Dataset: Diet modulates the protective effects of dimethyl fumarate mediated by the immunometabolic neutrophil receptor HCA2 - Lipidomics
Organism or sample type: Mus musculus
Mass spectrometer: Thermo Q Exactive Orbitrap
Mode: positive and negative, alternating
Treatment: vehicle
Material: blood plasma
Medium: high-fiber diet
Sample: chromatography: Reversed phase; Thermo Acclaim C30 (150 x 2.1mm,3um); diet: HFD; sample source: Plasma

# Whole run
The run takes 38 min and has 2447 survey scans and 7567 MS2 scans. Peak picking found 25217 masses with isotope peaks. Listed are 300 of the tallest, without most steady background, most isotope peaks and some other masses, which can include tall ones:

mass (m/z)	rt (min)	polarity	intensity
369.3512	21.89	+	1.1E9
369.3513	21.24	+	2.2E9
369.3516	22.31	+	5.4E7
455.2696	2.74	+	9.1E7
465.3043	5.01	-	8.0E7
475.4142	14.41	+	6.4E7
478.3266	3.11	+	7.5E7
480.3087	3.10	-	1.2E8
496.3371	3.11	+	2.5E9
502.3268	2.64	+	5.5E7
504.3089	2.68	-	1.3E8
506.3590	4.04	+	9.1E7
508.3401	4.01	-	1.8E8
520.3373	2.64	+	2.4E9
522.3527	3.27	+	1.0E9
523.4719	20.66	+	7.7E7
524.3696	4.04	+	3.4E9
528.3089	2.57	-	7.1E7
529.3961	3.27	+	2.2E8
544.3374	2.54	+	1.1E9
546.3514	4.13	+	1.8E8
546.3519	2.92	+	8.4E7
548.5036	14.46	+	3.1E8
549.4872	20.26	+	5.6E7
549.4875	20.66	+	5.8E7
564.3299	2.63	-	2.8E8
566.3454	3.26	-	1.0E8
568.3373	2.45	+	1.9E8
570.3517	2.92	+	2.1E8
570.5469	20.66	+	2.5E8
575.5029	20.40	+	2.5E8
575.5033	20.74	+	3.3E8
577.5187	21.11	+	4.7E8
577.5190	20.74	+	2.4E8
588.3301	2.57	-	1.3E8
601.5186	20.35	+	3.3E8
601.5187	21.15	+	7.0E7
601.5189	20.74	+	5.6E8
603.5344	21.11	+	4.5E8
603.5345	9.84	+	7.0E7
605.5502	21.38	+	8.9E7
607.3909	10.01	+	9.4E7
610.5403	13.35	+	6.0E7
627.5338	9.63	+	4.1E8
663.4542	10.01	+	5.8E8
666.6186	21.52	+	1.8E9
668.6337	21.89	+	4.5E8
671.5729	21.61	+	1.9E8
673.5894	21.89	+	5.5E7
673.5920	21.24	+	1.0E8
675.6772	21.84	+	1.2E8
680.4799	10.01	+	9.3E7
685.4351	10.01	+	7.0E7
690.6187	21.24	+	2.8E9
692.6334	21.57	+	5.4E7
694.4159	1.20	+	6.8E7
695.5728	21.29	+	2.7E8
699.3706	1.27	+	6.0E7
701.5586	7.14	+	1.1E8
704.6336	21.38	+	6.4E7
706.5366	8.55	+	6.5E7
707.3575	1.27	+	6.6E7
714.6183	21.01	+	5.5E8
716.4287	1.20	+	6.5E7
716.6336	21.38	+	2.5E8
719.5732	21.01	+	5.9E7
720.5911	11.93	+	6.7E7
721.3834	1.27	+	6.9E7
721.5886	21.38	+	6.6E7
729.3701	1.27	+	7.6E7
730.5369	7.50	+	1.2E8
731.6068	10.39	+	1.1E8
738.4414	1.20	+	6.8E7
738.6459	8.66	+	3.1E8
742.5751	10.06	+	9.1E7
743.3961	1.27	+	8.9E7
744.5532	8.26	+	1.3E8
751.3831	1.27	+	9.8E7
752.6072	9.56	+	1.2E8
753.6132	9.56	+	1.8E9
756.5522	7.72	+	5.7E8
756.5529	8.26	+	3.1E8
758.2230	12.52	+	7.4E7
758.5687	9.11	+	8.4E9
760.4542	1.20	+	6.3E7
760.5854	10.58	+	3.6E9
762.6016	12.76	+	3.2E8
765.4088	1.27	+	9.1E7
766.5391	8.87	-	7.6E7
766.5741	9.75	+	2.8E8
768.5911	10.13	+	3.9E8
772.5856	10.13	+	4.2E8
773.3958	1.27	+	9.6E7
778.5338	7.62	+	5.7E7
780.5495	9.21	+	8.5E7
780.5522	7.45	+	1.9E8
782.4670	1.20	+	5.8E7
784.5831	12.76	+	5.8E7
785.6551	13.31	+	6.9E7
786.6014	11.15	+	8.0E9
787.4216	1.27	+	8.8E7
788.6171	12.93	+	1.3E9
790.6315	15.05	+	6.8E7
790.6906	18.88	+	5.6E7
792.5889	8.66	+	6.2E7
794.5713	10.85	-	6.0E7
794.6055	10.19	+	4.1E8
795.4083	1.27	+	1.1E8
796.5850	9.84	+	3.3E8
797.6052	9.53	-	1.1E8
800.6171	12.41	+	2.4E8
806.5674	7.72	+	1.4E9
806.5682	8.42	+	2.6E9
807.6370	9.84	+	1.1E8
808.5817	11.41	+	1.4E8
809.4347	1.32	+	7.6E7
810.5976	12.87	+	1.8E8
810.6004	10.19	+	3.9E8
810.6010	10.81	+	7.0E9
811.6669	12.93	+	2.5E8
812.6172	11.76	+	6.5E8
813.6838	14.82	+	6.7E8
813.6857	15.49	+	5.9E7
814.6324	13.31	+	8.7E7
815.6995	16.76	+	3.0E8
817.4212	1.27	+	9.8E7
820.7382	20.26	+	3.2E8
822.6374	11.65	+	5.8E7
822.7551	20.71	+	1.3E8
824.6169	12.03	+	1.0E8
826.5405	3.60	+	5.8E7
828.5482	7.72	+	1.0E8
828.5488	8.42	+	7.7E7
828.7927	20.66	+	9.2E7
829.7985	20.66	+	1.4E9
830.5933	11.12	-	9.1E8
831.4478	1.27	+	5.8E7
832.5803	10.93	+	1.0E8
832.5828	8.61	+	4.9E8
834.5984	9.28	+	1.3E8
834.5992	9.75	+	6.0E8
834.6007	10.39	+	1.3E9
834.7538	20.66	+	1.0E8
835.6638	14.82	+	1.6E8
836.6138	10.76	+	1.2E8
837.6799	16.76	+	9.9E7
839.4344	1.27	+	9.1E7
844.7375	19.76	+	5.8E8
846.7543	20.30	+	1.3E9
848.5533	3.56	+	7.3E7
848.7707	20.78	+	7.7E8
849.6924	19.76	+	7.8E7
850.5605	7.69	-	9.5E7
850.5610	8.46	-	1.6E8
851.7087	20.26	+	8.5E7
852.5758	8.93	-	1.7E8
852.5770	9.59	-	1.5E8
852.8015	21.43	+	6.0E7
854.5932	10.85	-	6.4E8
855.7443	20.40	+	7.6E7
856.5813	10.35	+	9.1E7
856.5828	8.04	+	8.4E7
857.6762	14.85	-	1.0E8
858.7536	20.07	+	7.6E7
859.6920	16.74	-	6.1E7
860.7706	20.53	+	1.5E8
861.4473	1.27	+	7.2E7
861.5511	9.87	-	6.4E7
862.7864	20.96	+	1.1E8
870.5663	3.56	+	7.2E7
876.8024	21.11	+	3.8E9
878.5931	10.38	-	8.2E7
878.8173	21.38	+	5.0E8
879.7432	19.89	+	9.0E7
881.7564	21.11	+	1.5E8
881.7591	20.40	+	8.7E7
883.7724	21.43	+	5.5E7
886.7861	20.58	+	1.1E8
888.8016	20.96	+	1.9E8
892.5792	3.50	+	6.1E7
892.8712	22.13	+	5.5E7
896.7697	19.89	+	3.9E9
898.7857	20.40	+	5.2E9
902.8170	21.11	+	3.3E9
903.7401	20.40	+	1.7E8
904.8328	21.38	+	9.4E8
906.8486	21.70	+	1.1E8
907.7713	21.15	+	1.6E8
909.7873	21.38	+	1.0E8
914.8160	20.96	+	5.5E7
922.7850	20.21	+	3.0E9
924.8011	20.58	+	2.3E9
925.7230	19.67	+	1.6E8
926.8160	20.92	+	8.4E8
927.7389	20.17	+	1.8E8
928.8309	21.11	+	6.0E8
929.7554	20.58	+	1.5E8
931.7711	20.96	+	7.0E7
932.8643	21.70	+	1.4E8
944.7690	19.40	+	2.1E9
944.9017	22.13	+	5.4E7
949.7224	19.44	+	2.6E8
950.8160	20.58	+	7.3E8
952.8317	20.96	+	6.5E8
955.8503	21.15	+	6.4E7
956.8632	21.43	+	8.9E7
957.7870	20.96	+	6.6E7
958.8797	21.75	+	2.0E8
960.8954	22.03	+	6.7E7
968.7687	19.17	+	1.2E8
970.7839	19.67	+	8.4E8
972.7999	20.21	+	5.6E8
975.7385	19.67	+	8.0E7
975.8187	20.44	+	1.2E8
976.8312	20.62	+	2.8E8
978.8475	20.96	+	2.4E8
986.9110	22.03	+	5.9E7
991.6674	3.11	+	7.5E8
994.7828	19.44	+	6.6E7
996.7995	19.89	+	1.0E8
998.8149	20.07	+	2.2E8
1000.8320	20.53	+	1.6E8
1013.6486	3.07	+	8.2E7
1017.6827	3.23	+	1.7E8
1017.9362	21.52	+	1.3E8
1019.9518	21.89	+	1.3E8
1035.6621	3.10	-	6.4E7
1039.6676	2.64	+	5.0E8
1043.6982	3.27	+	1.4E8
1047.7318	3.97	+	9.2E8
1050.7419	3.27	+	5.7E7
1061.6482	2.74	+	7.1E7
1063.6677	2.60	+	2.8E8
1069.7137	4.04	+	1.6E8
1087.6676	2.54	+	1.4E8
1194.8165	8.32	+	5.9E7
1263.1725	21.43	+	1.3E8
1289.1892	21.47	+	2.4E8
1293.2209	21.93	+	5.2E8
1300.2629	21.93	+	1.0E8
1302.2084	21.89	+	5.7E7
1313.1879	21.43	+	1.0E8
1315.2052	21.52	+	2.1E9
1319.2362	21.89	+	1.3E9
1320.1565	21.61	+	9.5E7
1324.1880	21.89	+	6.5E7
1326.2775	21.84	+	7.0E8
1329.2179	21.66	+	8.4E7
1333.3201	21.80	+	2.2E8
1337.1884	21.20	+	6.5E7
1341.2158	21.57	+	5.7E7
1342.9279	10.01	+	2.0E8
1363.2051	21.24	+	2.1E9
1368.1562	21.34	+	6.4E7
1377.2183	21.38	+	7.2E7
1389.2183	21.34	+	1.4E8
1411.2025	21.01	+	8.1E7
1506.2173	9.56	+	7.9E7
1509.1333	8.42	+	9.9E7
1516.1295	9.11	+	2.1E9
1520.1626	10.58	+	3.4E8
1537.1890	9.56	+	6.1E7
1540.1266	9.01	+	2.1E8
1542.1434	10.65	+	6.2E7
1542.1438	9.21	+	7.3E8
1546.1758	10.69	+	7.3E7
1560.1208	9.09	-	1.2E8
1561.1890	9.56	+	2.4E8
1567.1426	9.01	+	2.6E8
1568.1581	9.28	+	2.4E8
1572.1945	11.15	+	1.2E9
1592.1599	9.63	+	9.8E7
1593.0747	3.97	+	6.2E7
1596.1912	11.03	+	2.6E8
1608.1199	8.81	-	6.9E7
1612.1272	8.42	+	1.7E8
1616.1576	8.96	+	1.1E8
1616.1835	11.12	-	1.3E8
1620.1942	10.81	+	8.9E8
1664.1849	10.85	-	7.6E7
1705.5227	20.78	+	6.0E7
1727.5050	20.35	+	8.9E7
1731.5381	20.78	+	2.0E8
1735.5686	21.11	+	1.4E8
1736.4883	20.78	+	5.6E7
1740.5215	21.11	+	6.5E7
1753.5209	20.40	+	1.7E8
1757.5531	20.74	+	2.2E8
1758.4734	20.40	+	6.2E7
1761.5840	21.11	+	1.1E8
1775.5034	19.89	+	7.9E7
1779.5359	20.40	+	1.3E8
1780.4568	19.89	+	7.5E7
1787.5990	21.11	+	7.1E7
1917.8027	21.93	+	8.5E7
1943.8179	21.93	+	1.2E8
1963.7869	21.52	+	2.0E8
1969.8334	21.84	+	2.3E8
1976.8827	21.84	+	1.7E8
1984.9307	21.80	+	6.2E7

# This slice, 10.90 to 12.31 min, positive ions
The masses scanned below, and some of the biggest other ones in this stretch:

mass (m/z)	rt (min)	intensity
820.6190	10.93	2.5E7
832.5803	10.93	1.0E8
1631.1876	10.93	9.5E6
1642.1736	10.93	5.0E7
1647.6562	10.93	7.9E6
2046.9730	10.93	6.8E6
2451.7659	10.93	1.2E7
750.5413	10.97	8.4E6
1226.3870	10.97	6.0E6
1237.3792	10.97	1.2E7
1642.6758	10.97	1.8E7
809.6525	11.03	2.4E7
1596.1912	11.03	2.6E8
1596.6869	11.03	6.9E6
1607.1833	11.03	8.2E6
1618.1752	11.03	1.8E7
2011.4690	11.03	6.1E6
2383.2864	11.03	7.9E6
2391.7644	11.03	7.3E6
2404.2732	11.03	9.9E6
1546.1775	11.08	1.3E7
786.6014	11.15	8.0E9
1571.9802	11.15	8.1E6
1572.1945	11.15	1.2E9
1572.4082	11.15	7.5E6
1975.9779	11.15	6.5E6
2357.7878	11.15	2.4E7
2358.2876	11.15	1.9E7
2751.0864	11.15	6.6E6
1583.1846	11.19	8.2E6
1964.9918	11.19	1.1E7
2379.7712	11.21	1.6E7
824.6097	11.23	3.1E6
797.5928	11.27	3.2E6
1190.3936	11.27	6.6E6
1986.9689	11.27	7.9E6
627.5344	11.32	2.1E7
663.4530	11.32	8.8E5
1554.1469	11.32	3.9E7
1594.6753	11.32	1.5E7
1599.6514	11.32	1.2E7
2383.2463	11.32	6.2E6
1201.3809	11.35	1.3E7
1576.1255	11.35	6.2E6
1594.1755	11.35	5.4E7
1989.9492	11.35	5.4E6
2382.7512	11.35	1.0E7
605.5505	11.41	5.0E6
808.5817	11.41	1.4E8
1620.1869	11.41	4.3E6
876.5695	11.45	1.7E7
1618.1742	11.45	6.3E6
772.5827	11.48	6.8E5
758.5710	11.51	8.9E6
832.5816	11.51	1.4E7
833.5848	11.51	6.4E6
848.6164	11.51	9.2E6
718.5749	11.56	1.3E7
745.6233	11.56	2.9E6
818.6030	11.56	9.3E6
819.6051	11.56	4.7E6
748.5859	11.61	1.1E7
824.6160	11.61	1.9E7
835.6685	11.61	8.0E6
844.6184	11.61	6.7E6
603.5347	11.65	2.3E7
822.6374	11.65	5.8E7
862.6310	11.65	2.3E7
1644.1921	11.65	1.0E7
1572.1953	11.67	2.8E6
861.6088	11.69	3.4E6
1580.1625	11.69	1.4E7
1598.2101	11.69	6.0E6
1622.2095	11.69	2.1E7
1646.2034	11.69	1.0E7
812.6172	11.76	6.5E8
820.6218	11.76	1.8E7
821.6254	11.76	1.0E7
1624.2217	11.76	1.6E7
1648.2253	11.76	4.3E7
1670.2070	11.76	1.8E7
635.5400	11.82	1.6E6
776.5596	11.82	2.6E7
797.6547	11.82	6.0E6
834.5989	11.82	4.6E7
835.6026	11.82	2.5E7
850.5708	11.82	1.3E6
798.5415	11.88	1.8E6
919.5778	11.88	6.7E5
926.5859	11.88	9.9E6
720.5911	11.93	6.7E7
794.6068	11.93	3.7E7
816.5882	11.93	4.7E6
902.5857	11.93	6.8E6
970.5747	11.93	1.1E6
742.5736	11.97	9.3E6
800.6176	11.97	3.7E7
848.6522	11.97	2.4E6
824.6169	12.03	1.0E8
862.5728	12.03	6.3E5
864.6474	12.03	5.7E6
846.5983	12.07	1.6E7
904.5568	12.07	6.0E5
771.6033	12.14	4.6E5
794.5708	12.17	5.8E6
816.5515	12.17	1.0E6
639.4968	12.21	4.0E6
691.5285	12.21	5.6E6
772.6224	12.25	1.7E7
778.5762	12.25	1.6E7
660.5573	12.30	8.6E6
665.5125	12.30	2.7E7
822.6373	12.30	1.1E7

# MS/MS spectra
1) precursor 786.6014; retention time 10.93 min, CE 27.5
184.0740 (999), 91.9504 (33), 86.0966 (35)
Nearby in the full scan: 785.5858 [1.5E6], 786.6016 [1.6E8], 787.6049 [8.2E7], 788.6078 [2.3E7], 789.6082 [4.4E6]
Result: Composition C44H85NO8P+; not identified further.
Peak formulas, by exact mass:
184.0740 C5H15NO4P+

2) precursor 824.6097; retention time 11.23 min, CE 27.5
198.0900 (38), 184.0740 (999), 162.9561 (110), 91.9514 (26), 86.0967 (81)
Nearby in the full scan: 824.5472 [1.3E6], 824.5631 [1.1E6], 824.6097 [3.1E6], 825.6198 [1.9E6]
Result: C47H87NO8P+; most likely C47H86NO8P as [M+H]+. No structure assigned. Likely class: Glycerophospholipids.
Peak formulas, by exact mass:
184.0740 C5H15NO4P+
86.0967 C5H12N+

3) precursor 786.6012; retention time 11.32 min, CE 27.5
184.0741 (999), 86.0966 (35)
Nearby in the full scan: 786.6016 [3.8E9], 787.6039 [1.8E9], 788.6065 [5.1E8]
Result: Level 3: PC 36:2 | C44H84NO8P | [M+H]+.
Peak formulas, by exact mass:
184.0741 C5H15NO4P+

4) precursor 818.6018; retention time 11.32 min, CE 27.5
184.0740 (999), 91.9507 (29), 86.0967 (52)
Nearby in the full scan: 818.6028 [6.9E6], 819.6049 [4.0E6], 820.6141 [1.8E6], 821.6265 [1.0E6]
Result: Level 3: PC O-40:7 | C48H84NO7P | [M+H]+.
Peak formulas, by exact mass:
184.0740 C5H15NO4P+
86.0967 C5H12N+

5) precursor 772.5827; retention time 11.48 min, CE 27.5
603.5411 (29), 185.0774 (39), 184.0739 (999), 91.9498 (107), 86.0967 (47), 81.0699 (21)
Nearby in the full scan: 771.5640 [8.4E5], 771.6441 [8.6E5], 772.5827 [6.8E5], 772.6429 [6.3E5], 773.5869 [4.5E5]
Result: Composition C43H83NO8P+; not identified further.
Peak formulas, by exact mass:
184.0739 C5H15NO4P+
86.0967 C5H12N+

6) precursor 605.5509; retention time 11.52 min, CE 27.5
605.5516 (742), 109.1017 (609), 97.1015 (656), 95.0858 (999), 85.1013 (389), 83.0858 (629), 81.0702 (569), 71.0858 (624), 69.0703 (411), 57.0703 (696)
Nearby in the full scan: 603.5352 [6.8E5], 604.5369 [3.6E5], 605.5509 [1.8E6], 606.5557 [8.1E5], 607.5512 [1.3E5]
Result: C39H73O4+; most likely C39H74O5 as [M+H-H2O]+. No structure assigned. Likely class: Glycerolipids.
Peak formulas, by exact mass:
605.5516 precursor
109.1017 C8H13+
97.1015 C7H13+
95.0858 C7H11+
85.1013 C6H13+
83.0858 C6H11+
81.0702 C6H9+
71.0858 C5H11+
69.0703 C5H9+
57.0703 C4H9+

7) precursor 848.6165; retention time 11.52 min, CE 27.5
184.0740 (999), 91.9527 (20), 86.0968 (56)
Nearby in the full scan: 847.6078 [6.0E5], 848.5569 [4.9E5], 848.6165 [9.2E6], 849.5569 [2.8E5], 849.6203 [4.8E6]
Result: Composition C49H87NO8P+; not identified further.
Peak formulas, by exact mass:
184.0740 C5H15NO4P+
86.0968 C5H12N+

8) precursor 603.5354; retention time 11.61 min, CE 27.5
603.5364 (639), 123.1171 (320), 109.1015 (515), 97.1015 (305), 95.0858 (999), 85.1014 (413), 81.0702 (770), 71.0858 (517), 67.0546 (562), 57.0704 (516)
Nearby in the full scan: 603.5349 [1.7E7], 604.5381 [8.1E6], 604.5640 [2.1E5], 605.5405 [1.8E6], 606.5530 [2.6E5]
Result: C39H71O4+; most likely C39H72O5 as [M+H-H2O]+. No structure assigned. Likely class: Glycerolipids.
Peak formulas, by exact mass:
603.5364 precursor
123.1171 C9H15+
109.1015 C8H13+
97.1015 C7H13+
95.0858 C7H11+
85.1014 C6H13+
81.0702 C6H9+
71.0858 C5H11+
67.0546 C5H7+
57.0704 C4H9+

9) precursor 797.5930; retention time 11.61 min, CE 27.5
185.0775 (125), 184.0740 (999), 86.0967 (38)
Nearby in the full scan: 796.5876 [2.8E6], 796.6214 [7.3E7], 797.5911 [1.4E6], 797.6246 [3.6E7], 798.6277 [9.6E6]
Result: Tentative composition C45H83NO8P+. The spectrum may be mixed.

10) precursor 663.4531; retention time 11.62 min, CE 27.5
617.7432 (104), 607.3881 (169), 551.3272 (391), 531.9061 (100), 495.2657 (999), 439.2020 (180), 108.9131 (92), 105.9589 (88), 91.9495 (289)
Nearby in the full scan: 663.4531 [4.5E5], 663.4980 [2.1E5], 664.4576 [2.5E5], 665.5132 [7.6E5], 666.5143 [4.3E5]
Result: Tentatively Tris(2,4-di-tert-butylphenyl)phosphate, CC(C)(C)c1ccc(OP(=O)(Oc2ccc(C(C)(C)C)cc2C(C)(C)C)Oc2ccc(C(C)(C)C)cc2C(C)(C)C)c(C(C)(C)C)c1 (C42H63O4P, [M+H]+). A better scan would help confirm this.
Peak formulas, by exact mass:
551.3272 C34H48O4P+
495.2657 C30H40O4P+
439.2020 C26H32O4P+
Structure candidates for C42H63O4P [M+H]+, most likely first:
Tris(2,4-di-tert-butylphenyl)phosphate, CC(C)(C)c1ccc(OP(=O)(Oc2ccc(C(C)(C)C)cc2C(C)(C)C)Oc2ccc(C(C)(C)C)cc2C(C)(C)C)c(C(C)(C)C)c1, p=0.64
tris(3,5-ditert-butylphenyl) phosphate, CC(C)(C)c1cc(OP(=O)(Oc2cc(C(C)(C)C)cc(C(C)(C)C)c2)Oc2cc(C(C)(C)C)cc(C(C)(C)C)c2)cc(C(C)(C)C)c1, p=0.06
not listed, p=0.30

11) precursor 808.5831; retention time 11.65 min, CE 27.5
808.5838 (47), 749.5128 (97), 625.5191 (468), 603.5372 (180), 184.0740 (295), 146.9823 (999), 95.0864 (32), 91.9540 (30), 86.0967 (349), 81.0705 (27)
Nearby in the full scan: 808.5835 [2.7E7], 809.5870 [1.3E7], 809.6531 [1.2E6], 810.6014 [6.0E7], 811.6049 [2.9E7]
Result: C44H84NNaO8P+; most likely C44H84NO8P as [M+Na]+. No structure assigned. Likely class: Glycerophospholipids.
Peak formulas, by exact mass:
808.5838 precursor
749.5128 C41H75NaO8P+
146.9823 C2H5NaO4P+
86.0967 C5H12N+

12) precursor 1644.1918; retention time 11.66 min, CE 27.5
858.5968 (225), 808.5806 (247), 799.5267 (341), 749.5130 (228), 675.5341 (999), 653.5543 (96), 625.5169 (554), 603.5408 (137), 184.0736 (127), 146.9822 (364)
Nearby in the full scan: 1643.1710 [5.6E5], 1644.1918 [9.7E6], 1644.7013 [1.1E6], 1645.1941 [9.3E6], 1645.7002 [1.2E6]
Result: Tentative composition C94H169N2O16P2+. Another ion of the same compound would help confirm this. Some main peaks are unassigned, so the spectrum may be mixed.

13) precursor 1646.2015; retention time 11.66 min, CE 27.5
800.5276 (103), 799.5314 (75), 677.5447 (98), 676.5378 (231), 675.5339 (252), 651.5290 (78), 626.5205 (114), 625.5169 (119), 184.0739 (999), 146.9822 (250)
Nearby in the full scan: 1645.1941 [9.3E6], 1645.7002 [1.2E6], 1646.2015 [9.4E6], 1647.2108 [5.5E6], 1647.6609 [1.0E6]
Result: Likely the lipid PC 38:3 (C46H86NO8P, [2M+Na]+). Another ion of the same compound would help confirm this.
Peak formulas, by exact mass:
146.9822 C2H5NaO4P+

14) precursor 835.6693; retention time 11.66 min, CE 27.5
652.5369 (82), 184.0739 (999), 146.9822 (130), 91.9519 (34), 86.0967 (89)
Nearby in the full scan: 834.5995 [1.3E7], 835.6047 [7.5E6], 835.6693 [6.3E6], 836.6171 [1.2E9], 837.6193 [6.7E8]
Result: A weak lead: SM 44:5;O2, C49H91N2O6P, [M+H]+. The spectrum may be mixed.
Peak formulas, by exact mass:
184.0739 C5H15NO4P+
86.0967 C5H12N+

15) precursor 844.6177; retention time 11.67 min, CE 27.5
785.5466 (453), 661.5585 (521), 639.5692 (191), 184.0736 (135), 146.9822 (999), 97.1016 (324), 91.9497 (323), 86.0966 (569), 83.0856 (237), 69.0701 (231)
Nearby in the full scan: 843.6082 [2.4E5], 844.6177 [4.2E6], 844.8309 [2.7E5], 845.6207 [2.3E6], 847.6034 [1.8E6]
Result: C48H88NNaO7P+; most likely C48H88NO7P as [M+Na]+. No structure assigned.
Peak formulas, by exact mass:
785.5466 C45H79NaO7P+
146.9822 C2H5NaO4P+
97.1016 C7H13+
86.0966 C5H12N+
83.0856 C6H11+
69.0701 C5H9+

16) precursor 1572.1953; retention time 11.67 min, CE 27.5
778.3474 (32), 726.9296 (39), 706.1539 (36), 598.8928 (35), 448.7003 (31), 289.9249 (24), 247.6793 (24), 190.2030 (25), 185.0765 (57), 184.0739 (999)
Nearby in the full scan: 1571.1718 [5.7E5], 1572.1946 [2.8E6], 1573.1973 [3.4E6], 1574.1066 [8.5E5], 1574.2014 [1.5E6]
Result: Likely the lipid PC 36:2 (C44H84NO8P, [2M+H]+). Another ion of the same compound would help confirm this.
Peak formulas, by exact mass:
184.0739 C5H15NO4P+

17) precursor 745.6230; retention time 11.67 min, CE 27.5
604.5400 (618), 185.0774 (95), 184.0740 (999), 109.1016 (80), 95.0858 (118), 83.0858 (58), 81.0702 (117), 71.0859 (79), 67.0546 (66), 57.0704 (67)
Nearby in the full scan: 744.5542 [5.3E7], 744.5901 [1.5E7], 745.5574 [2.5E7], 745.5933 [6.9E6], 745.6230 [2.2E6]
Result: C42H86N2O6P+; most likely C42H85N2O6P as [M+H]+. No structure assigned. The spectrum may be mixed.
Peak formulas, by exact mass:
184.0740 C5H15NO4P+
109.1016 C8H13+
95.0858 C7H11+
83.0858 C6H11+
81.0702 C6H9+
71.0859 C5H11+
67.0546 C5H7+
57.0704 C4H9+

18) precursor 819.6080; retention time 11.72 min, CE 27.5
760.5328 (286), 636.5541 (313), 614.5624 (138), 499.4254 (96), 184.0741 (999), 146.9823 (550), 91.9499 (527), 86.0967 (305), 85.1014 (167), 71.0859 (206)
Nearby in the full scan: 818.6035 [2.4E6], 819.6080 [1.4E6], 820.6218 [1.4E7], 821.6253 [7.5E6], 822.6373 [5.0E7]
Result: By mass alone: 86.0967 C5H12N+, 85.1014 C6H13+, 71.0859 C5H11+. No formula scored well. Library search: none.

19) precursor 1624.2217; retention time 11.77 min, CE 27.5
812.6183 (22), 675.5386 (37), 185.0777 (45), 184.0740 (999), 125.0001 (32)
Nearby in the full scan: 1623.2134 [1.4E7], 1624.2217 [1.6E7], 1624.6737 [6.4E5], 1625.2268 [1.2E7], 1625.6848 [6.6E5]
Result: Elutes with scan 13, and the two masses fit one molecule, C46H86NO8P, as [2M+Na]+ there and [2M+H]+ here. Likely the lipid PC 38:3 (C46H86NO8P, [2M+H]+). Another ion of the same compound would help confirm this.
Peak formulas, by exact mass:
184.0740 C5H15NO4P+

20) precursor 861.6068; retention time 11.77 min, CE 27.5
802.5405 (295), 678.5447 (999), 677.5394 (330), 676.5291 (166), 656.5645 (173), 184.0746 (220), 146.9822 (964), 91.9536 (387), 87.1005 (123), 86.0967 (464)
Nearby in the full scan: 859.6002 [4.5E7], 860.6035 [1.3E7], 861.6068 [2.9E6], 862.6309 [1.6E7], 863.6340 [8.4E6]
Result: Neutral losses: C3H9N to 802.5405. By mass alone: 86.0967 C5H12N+. No formula scored well. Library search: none.

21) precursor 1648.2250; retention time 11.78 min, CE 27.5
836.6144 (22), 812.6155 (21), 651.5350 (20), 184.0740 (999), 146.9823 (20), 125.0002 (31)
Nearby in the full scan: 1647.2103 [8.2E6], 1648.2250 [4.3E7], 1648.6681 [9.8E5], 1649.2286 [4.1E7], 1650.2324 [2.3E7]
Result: Tentative composition C94H173N2O16P2+.
Peak formulas, by exact mass:
184.0740 C5H15NO4P+

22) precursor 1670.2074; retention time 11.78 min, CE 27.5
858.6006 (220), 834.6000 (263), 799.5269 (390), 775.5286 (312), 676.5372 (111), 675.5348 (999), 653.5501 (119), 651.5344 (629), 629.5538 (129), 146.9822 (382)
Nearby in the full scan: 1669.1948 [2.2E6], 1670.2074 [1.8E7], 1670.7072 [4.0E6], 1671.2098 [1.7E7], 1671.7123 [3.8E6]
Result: Tentative composition C94H172N2NaO16P2+. Another ion of the same compound would help confirm this. Some main peaks are unassigned, so the spectrum may be mixed.

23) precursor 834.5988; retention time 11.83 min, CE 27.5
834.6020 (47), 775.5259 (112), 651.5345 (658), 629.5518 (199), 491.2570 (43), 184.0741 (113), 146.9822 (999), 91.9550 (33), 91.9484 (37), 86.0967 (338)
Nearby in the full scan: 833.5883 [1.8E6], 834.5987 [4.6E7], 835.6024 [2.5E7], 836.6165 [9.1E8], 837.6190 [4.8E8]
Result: C46H86NNaO8P+; most likely C46H86NO8P as [M+Na]+. No structure assigned. Likely class: Glycerophospholipids.
Peak formulas, by exact mass:
834.6020 precursor
775.5259 C43H77NaO8P+
491.2570 C25H41NaO6P+
146.9822 C2H5NaO4P+
86.0967 C5H12N+

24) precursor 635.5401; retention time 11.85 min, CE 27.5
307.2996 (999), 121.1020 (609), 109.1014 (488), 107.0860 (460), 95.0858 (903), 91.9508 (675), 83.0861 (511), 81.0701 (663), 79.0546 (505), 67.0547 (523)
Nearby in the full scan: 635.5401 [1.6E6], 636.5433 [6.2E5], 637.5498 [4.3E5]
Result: Tentative composition C43H71O3+.
Peak formulas, by exact mass:
307.2996 C21H39O+
121.1020 C9H13+
109.1014 C8H13+
107.0860 C8H11+
95.0858 C7H11+
83.0861 C6H11+
81.0701 C6H9+
79.0546 C6H7+
67.0547 C5H7+

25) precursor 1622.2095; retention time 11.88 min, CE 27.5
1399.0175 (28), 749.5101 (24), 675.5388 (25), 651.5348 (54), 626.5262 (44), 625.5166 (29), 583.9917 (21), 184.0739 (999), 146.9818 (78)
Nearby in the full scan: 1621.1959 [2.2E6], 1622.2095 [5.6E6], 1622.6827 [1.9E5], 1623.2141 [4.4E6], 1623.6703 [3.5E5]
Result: Tentative composition C90H172N2NaO16P2+.

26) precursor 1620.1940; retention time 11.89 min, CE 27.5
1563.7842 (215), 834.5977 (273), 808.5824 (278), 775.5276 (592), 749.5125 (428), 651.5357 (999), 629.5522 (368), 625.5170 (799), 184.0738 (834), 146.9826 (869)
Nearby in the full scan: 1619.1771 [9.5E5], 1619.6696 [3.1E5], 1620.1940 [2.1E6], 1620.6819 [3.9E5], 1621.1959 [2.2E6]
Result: Tentative composition C92H169N2O16P2+. Another ion of the same compound would help confirm this. Some main peaks are unassigned, so the spectrum may be mixed.

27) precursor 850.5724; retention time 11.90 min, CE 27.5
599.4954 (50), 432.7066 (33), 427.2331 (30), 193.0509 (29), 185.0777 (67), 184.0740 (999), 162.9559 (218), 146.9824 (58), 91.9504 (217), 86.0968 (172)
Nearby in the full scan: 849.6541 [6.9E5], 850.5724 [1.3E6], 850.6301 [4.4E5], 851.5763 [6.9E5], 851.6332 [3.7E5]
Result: Elutes with scan 23, and the two masses fit one molecule, C46H86NO8P, as [M+Na]+ there and [M+K]+ here. Likely the lipid PC 38:3 (C46H86NO8P, [M+K]+). Another ion of the same compound would help confirm this.
Peak formulas, by exact mass:
162.9559 C2H5KO4P+
86.0968 C5H12N+

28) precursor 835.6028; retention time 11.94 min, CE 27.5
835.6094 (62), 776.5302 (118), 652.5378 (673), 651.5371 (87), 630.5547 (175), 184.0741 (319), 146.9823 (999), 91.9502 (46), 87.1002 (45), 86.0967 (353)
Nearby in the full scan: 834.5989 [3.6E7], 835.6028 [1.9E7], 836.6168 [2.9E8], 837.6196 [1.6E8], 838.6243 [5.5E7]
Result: Neutral losses: C3H9N to 776.5302. By mass alone: 86.0967 C5H12N+. No formula scored well. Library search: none.

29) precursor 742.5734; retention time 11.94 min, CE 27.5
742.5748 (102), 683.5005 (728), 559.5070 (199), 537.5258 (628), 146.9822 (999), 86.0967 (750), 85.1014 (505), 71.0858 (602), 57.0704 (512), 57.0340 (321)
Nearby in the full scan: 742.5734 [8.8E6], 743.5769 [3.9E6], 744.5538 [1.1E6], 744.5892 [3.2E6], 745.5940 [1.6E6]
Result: A weak lead: PC O-32:0, C40H82NO7P, [M+Na]+. Another ion of the same compound would help confirm this.
Peak formulas, by exact mass:
742.5748 precursor
683.5005 C37H73NaO7P+
537.5258 C35H69O3+
146.9822 C2H5NaO4P+
86.0967 C5H12N+
85.1014 C6H13+
71.0858 C5H11+
57.0704 C4H9+
57.0340 C3H5O+

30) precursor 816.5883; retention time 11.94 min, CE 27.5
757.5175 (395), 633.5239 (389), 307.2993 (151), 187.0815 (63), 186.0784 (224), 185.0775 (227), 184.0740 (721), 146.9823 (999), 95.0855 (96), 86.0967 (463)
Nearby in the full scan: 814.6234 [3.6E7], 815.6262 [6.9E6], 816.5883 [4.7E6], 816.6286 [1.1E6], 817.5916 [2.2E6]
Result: Tentative composition C46H84NNaO7P+.
Peak formulas, by exact mass:
757.5175 C43H75NaO7P+
146.9823 C2H5NaO4P+
95.0855 C7H11+
86.0967 C5H12N+

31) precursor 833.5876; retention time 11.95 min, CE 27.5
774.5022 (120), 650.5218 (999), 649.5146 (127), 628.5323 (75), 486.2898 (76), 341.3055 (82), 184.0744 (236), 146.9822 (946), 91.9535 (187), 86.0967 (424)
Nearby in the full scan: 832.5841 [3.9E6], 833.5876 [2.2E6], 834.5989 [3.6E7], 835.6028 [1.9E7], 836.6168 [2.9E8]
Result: Likely the lipid PC 38:4 (C46H84NO8P, [M+Na]+). What was isolated is the M+1 isotope of that ion.

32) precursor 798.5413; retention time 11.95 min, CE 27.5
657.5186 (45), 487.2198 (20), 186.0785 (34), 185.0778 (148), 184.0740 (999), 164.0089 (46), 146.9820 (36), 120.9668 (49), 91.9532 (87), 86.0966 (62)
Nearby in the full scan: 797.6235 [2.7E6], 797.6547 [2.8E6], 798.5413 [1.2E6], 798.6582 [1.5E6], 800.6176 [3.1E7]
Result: Likely the lipid PC 34:1 (C42H82NO8P, [M+K]+). Another ion of the same compound would help confirm this. The spectrum may be mixed.
Peak formulas, by exact mass:
86.0966 C5H12N+

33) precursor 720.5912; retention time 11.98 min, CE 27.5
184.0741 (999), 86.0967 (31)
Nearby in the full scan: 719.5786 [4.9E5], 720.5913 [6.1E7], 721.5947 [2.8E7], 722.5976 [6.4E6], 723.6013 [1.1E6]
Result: Elutes with scan 29, and together they fit one molecule, C40H82NO7P, as [M+Na]+ there and [M+H]+ here. The ion is then C40H83NO7P+.
Peak formulas, by exact mass:
184.0741 C5H15NO4P+

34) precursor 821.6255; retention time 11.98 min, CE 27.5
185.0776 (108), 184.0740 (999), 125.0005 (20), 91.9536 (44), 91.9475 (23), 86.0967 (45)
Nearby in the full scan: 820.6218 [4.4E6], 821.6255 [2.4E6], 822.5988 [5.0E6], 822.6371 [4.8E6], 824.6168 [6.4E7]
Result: Likely the lipid PC O-40:6 (C48H86NO7P, [M+H]+). What was isolated is the M+1 isotope of that ion.

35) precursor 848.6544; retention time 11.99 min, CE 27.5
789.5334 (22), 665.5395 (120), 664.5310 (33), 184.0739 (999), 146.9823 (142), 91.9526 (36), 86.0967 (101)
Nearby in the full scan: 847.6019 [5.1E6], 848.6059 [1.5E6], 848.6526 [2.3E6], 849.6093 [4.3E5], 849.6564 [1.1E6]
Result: C50H91NO7P+; most likely C50H90NO7P as [M+H]+. No structure assigned. A better scan would help confirm this.
Peak formulas, by exact mass:
184.0739 C5H15NO4P+
86.0967 C5H12N+

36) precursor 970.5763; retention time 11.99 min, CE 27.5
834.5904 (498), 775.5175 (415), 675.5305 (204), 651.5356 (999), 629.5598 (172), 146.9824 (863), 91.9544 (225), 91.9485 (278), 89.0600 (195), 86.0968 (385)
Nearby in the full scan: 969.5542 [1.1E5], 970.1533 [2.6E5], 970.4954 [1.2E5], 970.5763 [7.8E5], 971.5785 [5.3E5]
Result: By mass alone: 89.0600 C4H9O2+, 86.0968 C5H12N+. No formula scored well. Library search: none.

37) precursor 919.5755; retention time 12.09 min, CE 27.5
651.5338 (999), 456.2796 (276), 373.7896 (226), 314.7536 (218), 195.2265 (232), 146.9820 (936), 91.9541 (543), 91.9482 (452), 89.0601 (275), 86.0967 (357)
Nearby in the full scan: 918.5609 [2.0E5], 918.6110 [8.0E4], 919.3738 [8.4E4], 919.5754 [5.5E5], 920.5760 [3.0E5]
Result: By mass alone: 89.0601 C4H9O2+, 86.0967 C5H12N+. No formula scored well. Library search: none.

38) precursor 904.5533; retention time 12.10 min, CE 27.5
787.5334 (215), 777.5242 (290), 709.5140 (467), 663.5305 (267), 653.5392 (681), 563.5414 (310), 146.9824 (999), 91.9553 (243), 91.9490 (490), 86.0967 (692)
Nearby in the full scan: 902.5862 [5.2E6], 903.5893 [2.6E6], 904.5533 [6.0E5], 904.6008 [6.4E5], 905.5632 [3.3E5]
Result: By mass alone: 86.0967 C5H12N+. No formula scored well. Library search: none. The spectrum may be mixed.

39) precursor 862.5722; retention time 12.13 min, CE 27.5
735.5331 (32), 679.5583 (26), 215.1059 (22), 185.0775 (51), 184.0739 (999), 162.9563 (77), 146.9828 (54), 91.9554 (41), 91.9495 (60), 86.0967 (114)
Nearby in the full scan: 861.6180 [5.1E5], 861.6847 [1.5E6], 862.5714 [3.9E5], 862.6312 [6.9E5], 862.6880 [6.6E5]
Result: Tentative composition C47H86KNO8P+. The spectrum may be mixed.
Peak formulas, by exact mass:
162.9563 C2H5KO4P+
86.0967 C5H12N+

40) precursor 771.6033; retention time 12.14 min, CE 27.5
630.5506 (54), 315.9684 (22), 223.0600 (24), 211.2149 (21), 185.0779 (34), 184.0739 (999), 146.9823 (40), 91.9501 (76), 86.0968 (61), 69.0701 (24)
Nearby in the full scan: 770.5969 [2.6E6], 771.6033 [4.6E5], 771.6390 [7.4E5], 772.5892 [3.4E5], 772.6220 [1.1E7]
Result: Tentative composition C43H84N2O7P+. The spectrum may be mixed.
Peak formulas, by exact mass:
630.5506 C40H72NO4+
184.0739 C5H15NO4P+
86.0968 C5H12N+

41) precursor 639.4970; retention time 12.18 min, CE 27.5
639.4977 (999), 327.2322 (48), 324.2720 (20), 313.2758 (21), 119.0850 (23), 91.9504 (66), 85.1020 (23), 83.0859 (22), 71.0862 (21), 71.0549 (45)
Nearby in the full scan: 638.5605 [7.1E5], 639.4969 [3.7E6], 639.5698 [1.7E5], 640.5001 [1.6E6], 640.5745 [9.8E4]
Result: Tentative composition C41H67O5+.
Peak formulas, by exact mass:
639.4977 precursor
327.2322 C22H31O2+
313.2758 C19H37O3+
119.0850 C9H11+
85.1020 C6H13+
83.0859 C6H11+
71.0862 C5H11+

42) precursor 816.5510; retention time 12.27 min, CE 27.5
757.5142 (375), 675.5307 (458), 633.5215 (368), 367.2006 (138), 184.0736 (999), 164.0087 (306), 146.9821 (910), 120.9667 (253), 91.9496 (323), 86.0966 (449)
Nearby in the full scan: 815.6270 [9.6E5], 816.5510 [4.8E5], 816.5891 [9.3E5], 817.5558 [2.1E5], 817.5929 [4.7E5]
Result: Tentative composition C45H80NNaO8P+. Likely class: Glycerophospholipids. The spectrum may be mixed.
Peak formulas, by exact mass:
367.2006 C18H33NaO4P+
164.0087 C2H8NNaO4P+
146.9821 C2H5NaO4P+
86.0966 C5H12N+

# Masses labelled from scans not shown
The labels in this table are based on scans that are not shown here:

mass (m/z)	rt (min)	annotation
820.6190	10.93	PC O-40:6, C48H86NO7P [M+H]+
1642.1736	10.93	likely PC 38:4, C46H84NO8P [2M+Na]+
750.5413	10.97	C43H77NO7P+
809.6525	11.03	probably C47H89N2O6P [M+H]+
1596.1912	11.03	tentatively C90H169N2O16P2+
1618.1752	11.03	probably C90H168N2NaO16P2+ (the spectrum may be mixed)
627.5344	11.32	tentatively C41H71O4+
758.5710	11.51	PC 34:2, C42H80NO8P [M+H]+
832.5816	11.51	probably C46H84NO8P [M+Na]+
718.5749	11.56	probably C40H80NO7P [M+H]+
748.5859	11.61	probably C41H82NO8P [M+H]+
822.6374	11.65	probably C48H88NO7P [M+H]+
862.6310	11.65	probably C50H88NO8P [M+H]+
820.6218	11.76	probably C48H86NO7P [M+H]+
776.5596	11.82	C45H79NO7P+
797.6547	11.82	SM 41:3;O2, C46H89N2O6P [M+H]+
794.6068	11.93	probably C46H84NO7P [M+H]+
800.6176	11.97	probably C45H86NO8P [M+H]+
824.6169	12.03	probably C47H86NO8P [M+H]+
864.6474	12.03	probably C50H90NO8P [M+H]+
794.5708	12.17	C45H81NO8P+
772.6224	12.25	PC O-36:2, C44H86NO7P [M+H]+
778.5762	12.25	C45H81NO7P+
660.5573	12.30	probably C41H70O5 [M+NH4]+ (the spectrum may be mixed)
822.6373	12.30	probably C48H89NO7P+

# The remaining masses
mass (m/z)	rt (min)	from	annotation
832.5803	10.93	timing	probably [M+Na]+ of the molecule that gives 1642.1736 (likely PC 38:4)
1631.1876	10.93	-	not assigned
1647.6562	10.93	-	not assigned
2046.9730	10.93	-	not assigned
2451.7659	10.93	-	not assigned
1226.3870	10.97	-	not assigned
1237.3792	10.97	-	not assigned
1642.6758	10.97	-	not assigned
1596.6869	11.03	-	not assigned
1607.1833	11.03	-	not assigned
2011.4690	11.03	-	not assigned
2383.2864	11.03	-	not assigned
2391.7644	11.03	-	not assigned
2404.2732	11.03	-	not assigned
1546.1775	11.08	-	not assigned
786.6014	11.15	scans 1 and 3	PC 36:2, C44H84NO8P [M+H]+
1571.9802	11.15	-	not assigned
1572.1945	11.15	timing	probably [2M+H]+ of the molecule that gives 786.6014 (PC 36:2)
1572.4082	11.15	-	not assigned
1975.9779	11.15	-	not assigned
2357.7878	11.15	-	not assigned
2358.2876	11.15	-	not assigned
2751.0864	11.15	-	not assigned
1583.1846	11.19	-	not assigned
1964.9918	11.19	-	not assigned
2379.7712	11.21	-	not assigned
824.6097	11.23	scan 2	probably C47H86NO8P [M+H]+
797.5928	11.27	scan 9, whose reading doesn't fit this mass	not assigned
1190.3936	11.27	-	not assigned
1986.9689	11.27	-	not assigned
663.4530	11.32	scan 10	tentatively Tris(2,4-di-tert-butylphenyl)phosphate, C42H63O4P [M+H]+, usually a lab contaminant
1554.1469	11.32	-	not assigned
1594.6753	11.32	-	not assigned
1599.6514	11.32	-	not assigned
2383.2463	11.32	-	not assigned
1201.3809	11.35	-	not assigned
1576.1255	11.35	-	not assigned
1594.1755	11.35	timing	probably [2M+Na]+ of the molecule that gives 808.5817 (C44H84NO8P)
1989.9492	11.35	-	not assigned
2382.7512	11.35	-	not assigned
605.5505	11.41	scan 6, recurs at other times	probably C39H74O5 [M+H-H2O]+ (perhaps background, or a peak's tail)
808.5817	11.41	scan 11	probably C44H84NO8P [M+Na]+
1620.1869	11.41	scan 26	tentatively C92H169N2O16P2+ (the spectrum may be mixed)
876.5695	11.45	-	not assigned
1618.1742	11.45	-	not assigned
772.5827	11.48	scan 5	C43H83NO8P+
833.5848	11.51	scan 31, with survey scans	probably an isotope peak of 832.5816
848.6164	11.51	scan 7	C49H87NO8P+
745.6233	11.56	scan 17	probably C42H85N2O6P [M+H]+ (the spectrum may be mixed)
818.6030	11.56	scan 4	PC O-40:7, C48H84NO7P [M+H]+
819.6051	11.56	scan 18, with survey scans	probably an isotope peak of 818.6030
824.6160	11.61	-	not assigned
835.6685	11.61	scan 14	tentatively SM 44:5;O2, C49H91N2O6P [M+H]+ (the spectrum may be mixed)
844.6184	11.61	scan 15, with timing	probably [M+Na]+ of the molecule that gives 822.6374 (C48H88NO7P)
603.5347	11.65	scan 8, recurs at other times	probably C39H72O5 [M+H-H2O]+ (perhaps background, or a peak's tail)
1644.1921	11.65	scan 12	tentatively C94H169N2O16P2+ (the spectrum may be mixed)
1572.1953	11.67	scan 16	likely PC 36:2, C44H84NO8P [2M+H]+
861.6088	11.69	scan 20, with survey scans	probably an isotope peak of 858.5972
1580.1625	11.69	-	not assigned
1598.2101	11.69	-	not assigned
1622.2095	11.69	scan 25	tentatively C90H172N2NaO16P2+
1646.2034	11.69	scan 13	likely PC 38:3, C46H86NO8P [2M+Na]+
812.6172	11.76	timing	probably [M+H]+ of the molecule that gives 850.5708 (likely PC 38:3)
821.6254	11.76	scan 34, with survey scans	probably an isotope peak of 820.6218
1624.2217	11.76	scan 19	likely PC 38:3, C46H86NO8P [2M+H]+
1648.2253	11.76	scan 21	tentatively C94H173N2O16P2+
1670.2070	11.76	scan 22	tentatively C94H172N2NaO16P2+ (the spectrum may be mixed)
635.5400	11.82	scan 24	tentatively C43H71O3+
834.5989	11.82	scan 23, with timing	probably [M+Na]+ of the molecule that gives 850.5708 (likely PC 38:3)
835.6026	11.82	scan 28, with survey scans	probably an isotope peak of 834.5989
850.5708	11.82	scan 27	likely PC 38:3, C46H86NO8P [M+K]+
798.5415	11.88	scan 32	likely PC 34:1, C42H82NO8P [M+K]+ (the spectrum may be mixed)
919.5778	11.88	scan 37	not assigned
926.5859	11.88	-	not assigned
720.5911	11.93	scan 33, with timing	probably [M+H]+ of the molecule that gives 742.5736 (tentatively PC O-32:0)
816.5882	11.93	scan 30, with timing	probably [M+Na]+ of the molecule that gives 794.6068 (C46H84NO7P)
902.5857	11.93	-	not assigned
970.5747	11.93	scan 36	not assigned
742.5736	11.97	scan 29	tentatively PC O-32:0, C40H82NO7P [M+Na]+
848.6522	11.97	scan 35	probably C50H90NO7P [M+H]+
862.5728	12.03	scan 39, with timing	probably [M+K]+ of the molecule that gives 824.6169 (C47H86NO8P)
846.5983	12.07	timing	probably [M+Na]+ of the molecule that gives 824.6169 (C47H86NO8P)
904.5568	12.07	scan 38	not assigned
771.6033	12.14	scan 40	tentatively C43H84N2O7P+ (the spectrum may be mixed)
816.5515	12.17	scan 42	tentatively C45H80NNaO8P+ (the spectrum may be mixed)
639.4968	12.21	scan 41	tentatively C41H67O5+
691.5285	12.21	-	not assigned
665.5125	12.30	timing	probably [M+Na]+ of the molecule that gives 660.5573 (C41H70O5)

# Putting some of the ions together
- At 10.93 min, 2 masses probably come from one molecule, likely PC 38:4 (C46H84NO8P): 1642.1736 [2M+Na]+ and 832.5803 [M+Na]+.
- At 11.15 min, 2 masses probably come from one molecule, PC 36:2 (C44H84NO8P): 786.6014 [M+H]+ and 1572.1945 [2M+H]+.
- At 11.41 min, 2 masses probably come from one molecule, C44H84NO8P: 808.5817 [M+Na]+ and 1594.1755 [2M+Na]+.
- At 11.65 min, 2 masses probably come from one molecule, C48H88NO7P: 822.6374 [M+H]+ and 844.6184 [M+Na]+.
- At 11.82 min, 3 masses probably come from one molecule, likely PC 38:3 (C46H86NO8P): 850.5708 [M+K]+, 812.6172 [M+H]+ and 834.5989 [M+Na]+.
- At 11.93 min, 2 masses probably come from one molecule, C46H84NO7P: 794.6068 [M+H]+ and 816.5882 [M+Na]+.
- At 11.97 min, 2 masses probably come from one molecule, tentatively PC O-32:0 (C40H82NO7P): 742.5736 [M+Na]+ and 720.5911 [M+H]+.
- At 12.03 min, 3 masses probably come from one molecule, C47H86NO8P: 824.6169 [M+H]+, 846.5983 [M+Na]+ and 862.5728 [M+K]+.
- At 12.30 min, 2 masses probably come from one molecule, C41H70O5: 660.5573 [M+NH4]+ and 665.5125 [M+Na]+.